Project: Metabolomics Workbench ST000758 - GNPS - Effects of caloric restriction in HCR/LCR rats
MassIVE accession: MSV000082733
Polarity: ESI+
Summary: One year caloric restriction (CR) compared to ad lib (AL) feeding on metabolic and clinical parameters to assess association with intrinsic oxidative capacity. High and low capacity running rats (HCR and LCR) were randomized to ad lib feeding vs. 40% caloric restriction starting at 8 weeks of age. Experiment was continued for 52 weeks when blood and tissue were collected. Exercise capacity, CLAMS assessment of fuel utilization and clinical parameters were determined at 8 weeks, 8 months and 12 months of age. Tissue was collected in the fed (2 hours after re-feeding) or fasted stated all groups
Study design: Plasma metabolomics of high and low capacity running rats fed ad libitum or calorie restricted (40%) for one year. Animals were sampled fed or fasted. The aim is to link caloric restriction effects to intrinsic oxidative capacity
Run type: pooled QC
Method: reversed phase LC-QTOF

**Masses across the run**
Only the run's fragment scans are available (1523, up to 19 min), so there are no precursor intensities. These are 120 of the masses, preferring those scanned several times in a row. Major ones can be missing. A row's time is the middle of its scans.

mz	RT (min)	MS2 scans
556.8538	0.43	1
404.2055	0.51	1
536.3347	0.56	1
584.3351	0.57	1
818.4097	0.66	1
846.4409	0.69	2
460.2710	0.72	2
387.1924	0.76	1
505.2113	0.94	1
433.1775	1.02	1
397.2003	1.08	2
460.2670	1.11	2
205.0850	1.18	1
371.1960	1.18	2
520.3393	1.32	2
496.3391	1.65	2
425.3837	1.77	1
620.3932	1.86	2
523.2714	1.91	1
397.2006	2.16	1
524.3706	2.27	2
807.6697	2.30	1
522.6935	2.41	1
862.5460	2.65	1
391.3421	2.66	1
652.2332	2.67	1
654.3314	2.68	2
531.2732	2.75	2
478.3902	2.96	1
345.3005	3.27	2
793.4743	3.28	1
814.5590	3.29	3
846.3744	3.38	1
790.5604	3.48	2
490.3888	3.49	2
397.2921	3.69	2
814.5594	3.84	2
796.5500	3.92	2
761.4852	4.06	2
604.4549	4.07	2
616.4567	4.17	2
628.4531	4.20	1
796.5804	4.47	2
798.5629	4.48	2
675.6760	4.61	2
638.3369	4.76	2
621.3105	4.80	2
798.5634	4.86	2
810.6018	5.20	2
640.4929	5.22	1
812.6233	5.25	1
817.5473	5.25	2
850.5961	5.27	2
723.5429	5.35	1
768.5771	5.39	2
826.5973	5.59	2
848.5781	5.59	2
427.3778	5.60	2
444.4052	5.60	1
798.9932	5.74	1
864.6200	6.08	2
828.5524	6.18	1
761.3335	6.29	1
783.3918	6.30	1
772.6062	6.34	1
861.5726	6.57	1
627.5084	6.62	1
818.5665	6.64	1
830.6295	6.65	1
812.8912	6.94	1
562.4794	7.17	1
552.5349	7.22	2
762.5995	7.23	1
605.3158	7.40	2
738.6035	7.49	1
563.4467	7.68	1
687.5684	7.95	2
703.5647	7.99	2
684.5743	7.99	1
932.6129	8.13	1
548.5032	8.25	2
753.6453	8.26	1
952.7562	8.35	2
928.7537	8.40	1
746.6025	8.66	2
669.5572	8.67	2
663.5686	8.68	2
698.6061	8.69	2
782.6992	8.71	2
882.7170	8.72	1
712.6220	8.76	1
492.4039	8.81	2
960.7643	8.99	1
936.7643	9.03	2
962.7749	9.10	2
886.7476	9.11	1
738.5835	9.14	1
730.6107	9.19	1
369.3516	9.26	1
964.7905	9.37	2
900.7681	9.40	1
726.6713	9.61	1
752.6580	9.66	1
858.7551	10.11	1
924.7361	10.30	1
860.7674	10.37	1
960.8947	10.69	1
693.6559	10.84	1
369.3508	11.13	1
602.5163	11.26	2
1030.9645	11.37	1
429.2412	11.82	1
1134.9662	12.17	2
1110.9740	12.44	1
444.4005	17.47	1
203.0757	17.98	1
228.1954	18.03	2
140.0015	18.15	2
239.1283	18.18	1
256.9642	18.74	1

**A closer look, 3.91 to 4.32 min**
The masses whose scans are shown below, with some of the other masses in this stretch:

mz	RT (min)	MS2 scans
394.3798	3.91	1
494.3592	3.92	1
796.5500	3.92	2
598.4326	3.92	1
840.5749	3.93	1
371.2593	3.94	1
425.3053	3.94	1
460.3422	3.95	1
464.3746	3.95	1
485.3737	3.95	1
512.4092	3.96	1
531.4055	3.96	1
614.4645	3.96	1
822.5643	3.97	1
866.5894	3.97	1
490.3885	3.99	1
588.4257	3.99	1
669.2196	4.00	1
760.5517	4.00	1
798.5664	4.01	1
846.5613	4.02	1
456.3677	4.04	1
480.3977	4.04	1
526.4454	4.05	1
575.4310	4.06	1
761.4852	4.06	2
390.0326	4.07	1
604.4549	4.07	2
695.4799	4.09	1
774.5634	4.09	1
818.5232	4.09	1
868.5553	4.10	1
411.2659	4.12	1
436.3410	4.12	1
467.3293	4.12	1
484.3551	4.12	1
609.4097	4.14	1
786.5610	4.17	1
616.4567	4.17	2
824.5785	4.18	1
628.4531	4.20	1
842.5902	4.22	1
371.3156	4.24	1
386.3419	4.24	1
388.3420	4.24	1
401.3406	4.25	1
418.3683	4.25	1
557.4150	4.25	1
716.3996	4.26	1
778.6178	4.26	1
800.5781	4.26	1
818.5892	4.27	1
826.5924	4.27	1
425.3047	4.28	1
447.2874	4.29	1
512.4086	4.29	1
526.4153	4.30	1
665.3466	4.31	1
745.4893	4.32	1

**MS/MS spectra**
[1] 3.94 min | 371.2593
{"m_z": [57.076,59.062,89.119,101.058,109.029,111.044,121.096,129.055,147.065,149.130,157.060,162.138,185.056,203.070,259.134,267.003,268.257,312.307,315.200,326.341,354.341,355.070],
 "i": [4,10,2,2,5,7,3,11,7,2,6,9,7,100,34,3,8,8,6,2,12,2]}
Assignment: C24H35O3+; most likely C24H34O3 as [M+H]+. No structure assigned.
Peaks: 109.029 C6H5O2+; 111.044 C6H7O2+; 129.055 C6H9O3+; 203.070 C12H11O3+; 259.134 C16H19O3+

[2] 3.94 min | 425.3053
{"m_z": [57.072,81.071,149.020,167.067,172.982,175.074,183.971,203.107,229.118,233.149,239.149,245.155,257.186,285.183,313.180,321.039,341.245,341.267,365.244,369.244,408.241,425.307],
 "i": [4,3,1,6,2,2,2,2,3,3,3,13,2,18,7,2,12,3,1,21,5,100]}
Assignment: Tentative composition C28H41O3+. A better scan would help confirm this.

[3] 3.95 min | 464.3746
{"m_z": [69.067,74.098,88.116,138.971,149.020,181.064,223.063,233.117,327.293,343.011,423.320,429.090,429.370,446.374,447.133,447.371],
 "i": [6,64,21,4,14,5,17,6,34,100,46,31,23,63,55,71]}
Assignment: Tentative composition C28H50NO4+. A better scan would help confirm this.

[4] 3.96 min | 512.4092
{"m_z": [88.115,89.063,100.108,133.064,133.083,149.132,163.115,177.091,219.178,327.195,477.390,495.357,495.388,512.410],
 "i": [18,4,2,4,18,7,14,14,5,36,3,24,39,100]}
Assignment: Tentative composition C33H54NO3+.

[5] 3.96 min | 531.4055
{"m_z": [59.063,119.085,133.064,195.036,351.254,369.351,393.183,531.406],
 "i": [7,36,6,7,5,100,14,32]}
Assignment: Tentative composition C33H55O5+. A better scan would help confirm this.
Candidates for C33H54O5 [M+H]+, with the chance of each: CC(C)CCCC(C)C1CCC2C3CC=C4CC(OC(=O)CCC(=O)OCCO)CCC4(C)C3CCC12C 9%; CC(C)CCCC(C)C1CCC2C3CC=C4CC(OCCOC(=O)CCC(=O)O)CCC4(C)C3CCC12C 7%; none of these 84%
Peaks: 119.085 C9H11+; 133.064 C9H9O+; 351.254 C21H35O4+; 369.351 C27H45+; 531.406 precursor

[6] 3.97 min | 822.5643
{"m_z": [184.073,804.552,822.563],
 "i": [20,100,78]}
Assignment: Likely the lipid PC 38:6;O (C46H80NO9P, [M+H]+).
Peaks: 184.073 C5H15NO4P+; 804.552 C46H79NO8P+ (loss of H2O); 822.563 precursor

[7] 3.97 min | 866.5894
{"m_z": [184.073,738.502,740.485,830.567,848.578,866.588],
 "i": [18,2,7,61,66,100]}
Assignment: A weak lead: PC 40:6;O2, C48H84NO10P, [M+H]+.
Peaks: 184.073 C5H15NO4P+; 740.485 C40H71NO9P+; 830.567 C48H81NO8P+ (loss of 2 H2O); 848.578 C48H83NO9P+ (loss of H2O); 866.588 precursor

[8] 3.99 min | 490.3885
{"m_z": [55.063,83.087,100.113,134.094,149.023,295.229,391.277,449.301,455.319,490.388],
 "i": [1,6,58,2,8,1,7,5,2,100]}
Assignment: C30H52NO4+; most likely C30H51NO4 as [M+H]+. No structure assigned.
Peaks: 83.087 C6H11+; 100.113 C6H14N+; 149.023 C8H5O3+; 490.388 precursor

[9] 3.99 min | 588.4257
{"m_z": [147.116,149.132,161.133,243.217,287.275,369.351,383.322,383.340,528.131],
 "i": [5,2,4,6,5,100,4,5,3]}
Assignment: No confident formula. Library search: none.

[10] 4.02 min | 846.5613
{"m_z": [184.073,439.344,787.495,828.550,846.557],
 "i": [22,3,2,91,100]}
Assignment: Tentative composition C46H82NNaO9P+. This ion alone may not settle the call.
Peaks: 828.550 C46H80NNaO8P+ (loss of H2O); 846.557 precursor

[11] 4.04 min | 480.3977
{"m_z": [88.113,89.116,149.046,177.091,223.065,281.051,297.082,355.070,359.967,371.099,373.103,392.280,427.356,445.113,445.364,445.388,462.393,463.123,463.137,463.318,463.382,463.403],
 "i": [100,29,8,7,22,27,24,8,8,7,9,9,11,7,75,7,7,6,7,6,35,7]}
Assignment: Neutral losses: H2O + NH3 to 445.364. Small ions: 88.113 C5H14N+. No confident formula. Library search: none.

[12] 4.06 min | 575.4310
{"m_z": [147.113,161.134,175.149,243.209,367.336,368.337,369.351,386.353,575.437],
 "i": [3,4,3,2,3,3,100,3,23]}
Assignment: C35H59O6+; most likely C35H58O6 as [M+H]+. No structure assigned. A better scan would help confirm this.
Candidates for C35H58O6 [M+H]+, with the chance of each: CC(C)CCCC(C)C1CCC2C3CC=C4CC(OC(=O)CCC(=O)OCCOCCO)CCC4(C)C3CCC12C 15%; COCCOC(=O)C(CCO)C(=O)OC1CCC2(C)C(=CCC3C2CCC2(C)C(C(C)CCCC(C)C)CCC32)C1 11%; CC(C)CCCC(C)C1CCC2C3CC=C4CC(OC(=O)OCC5CC(O)CC(O)C5O)CCC4(C)C3CCC12C 4%; CC(C)CCCC(C)C1CCC2C3CC=C4CC(C(CCOCCO)(CC(=O)O)C(=O)O)CCC4(C)C3CCC12C 3%; none of these 67%
Peaks: 369.351 C27H45+; 575.437 precursor

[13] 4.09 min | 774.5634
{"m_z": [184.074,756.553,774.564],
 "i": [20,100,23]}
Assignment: A weak lead: PC 34:2;O, C42H80NO9P, [M+H]+. A better scan would help confirm this.
Peaks: 184.074 C5H15NO4P+; 756.553 C42H79NO8P+ (loss of H2O); 774.564 precursor

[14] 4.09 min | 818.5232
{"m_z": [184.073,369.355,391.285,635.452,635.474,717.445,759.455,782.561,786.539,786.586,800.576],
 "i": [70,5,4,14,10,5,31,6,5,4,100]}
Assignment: Elutes with scan 13, and together they fit one molecule, C42H80NO9P, as [M+H]+ there and [M+2Na-H]+ here. Going by this scan only: Tentative composition C44H78NNaO9P+. This ion alone may not settle the call.

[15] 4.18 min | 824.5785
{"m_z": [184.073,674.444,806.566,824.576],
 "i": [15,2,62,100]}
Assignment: A weak lead: PC O-38:6;O2, C46H82NO9P, [M+H]+.
Peaks: 184.073 C5H15NO4P+; 806.566 C46H81NO8P+ (loss of H2O); 824.576 precursor

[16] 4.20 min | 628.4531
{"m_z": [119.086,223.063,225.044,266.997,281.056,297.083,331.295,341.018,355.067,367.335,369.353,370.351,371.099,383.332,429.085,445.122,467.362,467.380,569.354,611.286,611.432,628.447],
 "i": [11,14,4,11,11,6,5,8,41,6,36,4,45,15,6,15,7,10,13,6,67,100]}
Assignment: Neutral losses: NH3 to 611.432. Small ions: 119.086 C9H11+. No confident formula. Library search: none.

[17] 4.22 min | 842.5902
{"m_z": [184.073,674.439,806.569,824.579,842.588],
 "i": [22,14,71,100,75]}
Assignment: Likely the lipid PC 38:4;O2 (C46H84NO10P, [M+H]+). This ion alone may not settle the call.
Peaks: 184.073 C5H15NO4P+; 674.439 C35H65NO9P+; 806.569 C46H81NO8P+ (loss of 2 H2O); 824.579 C46H83NO9P+ (loss of H2O); 842.588 precursor

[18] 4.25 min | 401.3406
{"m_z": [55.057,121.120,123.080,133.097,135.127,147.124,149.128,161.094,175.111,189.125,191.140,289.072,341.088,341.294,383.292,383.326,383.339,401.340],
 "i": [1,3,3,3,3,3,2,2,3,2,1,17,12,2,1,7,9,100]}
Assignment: C27H45O2+; most likely C27H44O2 as [M+H]+. No structure assigned.

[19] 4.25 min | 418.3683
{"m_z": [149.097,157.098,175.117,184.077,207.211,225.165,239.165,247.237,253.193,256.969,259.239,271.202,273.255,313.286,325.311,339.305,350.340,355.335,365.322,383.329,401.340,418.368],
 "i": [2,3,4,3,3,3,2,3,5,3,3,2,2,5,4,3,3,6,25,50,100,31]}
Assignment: Comes out with scan 18, and the two masses fit one molecule, C27H44O2, as [M+H]+ there and [M+NH4]+ here. The ion is then C27H48NO2+.
Peaks: 325.311 C21H41O2+ (loss of C6H7N); 355.335 C26H43+ (loss of CH5NO2); 365.322 C27H41+ (loss of 2 H2O + NH3); 383.329 C27H43O+ (loss of H2O + NH3); 401.340 C27H45O2+ (loss of NH3); 418.368 precursor

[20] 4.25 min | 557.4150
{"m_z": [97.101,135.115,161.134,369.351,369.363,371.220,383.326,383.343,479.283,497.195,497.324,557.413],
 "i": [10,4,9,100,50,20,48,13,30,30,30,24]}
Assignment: Tentative composition C35H57O5+. A better scan would help confirm this.

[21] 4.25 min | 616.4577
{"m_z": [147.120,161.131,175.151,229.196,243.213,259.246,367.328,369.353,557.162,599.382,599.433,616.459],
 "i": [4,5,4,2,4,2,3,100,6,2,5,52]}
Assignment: Ranked ion formulas (unconfirmed): C34H66NO6S+, score 0.32. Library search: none.

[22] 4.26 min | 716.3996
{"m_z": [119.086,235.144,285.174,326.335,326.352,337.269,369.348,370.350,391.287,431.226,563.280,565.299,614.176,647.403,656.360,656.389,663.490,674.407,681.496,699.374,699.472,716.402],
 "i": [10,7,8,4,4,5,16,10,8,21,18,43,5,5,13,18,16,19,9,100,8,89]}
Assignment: Neutral losses: NH3 to 699.374. Small ions: 119.086 C9H11+. Ranked ion formulas (unconfirmed): C46H52F2N3O2+, score 0.13; C43H53F3N3O3+, score 0.09. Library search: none.

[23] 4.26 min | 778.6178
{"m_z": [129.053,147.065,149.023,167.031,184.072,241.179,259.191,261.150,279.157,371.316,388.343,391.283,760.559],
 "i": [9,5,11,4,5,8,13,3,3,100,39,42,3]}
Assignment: Tentative composition C46H84NO8+. This ion alone may not settle the call.
Peaks: 147.065 C6H11O4+; 149.023 C8H5O3+; 241.179 C14H25O3+; 259.191 C14H27O4+; 371.316 C22H43O4+; 388.343 C22H46NO4+; 391.283 C24H39O4+

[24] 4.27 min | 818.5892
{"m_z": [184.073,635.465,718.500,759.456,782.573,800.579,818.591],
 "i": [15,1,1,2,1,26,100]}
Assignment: Tentative composition C44H85NO10P+. A better scan would help confirm this.
Peaks: 184.073 C5H15NO4P+; 635.465 C34H68O8P+; 800.579 C44H83NO9P+ (loss of H2O); 818.591 precursor

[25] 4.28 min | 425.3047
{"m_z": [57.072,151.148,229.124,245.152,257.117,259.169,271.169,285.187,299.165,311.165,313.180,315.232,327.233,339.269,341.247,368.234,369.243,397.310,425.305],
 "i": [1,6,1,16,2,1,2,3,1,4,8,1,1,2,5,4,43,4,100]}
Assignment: Tentative composition C28H41O3+.
Peaks: 151.148 C11H19+; 245.152 C16H21O2+; 257.117 C16H17O3+; 271.169 C18H23O2+; 285.187 C19H25O2+; 311.165 C20H23O3+; 313.180 C20H25O3+; 339.269 C24H35O+ (loss of C4H6O2); 341.247 C23H33O2+ (loss of C5H8O); 369.243 C24H33O3+ (loss of C4H8); 397.310 C27H41O2+ (loss of CO); 425.305 precursor

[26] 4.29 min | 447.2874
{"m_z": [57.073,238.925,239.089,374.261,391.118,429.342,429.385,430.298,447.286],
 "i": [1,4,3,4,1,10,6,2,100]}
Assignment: Tentative composition C28H40NaO3+. This ion alone may not settle the call.

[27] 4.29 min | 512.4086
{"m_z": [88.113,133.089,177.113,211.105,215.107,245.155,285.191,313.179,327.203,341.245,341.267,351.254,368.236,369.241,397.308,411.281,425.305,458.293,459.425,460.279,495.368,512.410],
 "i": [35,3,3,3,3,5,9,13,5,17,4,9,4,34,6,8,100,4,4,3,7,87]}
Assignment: Ranked ion formulas (unconfirmed): C33H54NO3+, score 0.71. The first would be C33H53NO3 as [M+H]+. Assuming C33H54NO3+: peaks explained: 425.305 C28H41O3+, 397.308 C27H41O2+, 369.241 C24H33O3+, 341.245 C23H33O2+, 313.179 C20H25O3+, 245.155 C16H21O2+, 88.113 C5H14N+. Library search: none.

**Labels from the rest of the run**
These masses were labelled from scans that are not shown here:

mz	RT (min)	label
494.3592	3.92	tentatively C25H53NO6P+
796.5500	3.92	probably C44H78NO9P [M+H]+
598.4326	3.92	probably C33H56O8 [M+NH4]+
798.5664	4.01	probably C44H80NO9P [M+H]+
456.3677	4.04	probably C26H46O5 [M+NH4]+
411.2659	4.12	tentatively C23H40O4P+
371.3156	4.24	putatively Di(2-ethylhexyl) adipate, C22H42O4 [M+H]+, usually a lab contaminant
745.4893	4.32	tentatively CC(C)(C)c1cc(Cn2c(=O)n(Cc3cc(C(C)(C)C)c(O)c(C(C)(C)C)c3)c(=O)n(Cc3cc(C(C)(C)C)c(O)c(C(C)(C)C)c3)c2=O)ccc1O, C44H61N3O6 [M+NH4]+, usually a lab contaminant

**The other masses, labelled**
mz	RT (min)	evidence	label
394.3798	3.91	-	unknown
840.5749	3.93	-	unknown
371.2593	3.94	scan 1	probably C24H34O3 [M+H]+
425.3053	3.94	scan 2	tentatively C28H41O3+
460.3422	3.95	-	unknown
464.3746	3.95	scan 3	tentatively C28H50NO4+
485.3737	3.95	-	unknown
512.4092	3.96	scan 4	tentatively C33H54NO3+
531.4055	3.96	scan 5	tentatively C33H55O5+
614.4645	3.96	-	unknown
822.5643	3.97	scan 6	likely PC 38:6;O, C46H80NO9P [M+H]+
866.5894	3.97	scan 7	tentatively PC 40:6;O2, C48H84NO10P [M+H]+
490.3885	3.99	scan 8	probably C30H51NO4 [M+H]+
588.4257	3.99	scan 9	unknown
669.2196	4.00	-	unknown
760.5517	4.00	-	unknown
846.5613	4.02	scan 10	tentatively C46H82NNaO9P+
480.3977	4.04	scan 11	unknown
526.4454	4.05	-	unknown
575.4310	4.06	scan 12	probably C35H58O6 [M+H]+
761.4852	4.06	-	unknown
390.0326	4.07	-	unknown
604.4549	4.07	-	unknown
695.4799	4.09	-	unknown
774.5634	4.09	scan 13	tentatively PC 34:2;O, C42H80NO9P [M+H]+
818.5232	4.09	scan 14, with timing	tentatively C44H78NNaO9P+, though it may just be [M+2Na-H]+ of the molecule that gives 774.5634 (tentatively PC 34:2;O)
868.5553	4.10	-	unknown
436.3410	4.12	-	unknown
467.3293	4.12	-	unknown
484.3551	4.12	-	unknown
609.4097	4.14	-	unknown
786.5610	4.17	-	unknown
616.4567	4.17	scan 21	unknown
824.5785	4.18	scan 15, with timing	tentatively PC O-38:6;O2, C46H82NO9P [M+H]+, though it may just be [M+H-H2O]+ of the molecule that gives 842.5902 (likely PC 38:4;O2)
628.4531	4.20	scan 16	unknown
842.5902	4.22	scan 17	likely PC 38:4;O2, C46H84NO10P [M+H]+
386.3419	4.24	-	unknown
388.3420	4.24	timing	probably [M+NH4]+ of the molecule that gives 371.3156 (putatively Di(2-ethylhexyl) adipate), usually a lab contaminant
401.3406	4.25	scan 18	probably C27H44O2 [M+H]+
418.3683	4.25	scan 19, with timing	probably [M+NH4]+ of the molecule that gives 401.3406 (C27H44O2)
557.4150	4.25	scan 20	tentatively C35H57O5+
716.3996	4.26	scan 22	unknown
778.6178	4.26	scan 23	tentatively C46H84NO8+
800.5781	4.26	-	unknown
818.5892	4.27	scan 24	tentatively C44H85NO10P+
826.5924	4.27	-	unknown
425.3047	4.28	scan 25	tentatively C28H41O3+
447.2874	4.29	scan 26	tentatively C28H40NaO3+
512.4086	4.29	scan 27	unknown
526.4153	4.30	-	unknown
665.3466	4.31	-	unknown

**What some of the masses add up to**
- At 4.24 min, 2 masses probably come from one molecule, putatively Di(2-ethylhexyl) adipate (C22H42O4), usually a lab contaminant: 371.3156 [M+H]+ and 388.3420 [M+NH4]+.
- At 4.25 min, 2 masses probably come from one molecule, C27H44O2: 401.3406 [M+H]+ and 418.3683 [M+NH4]+.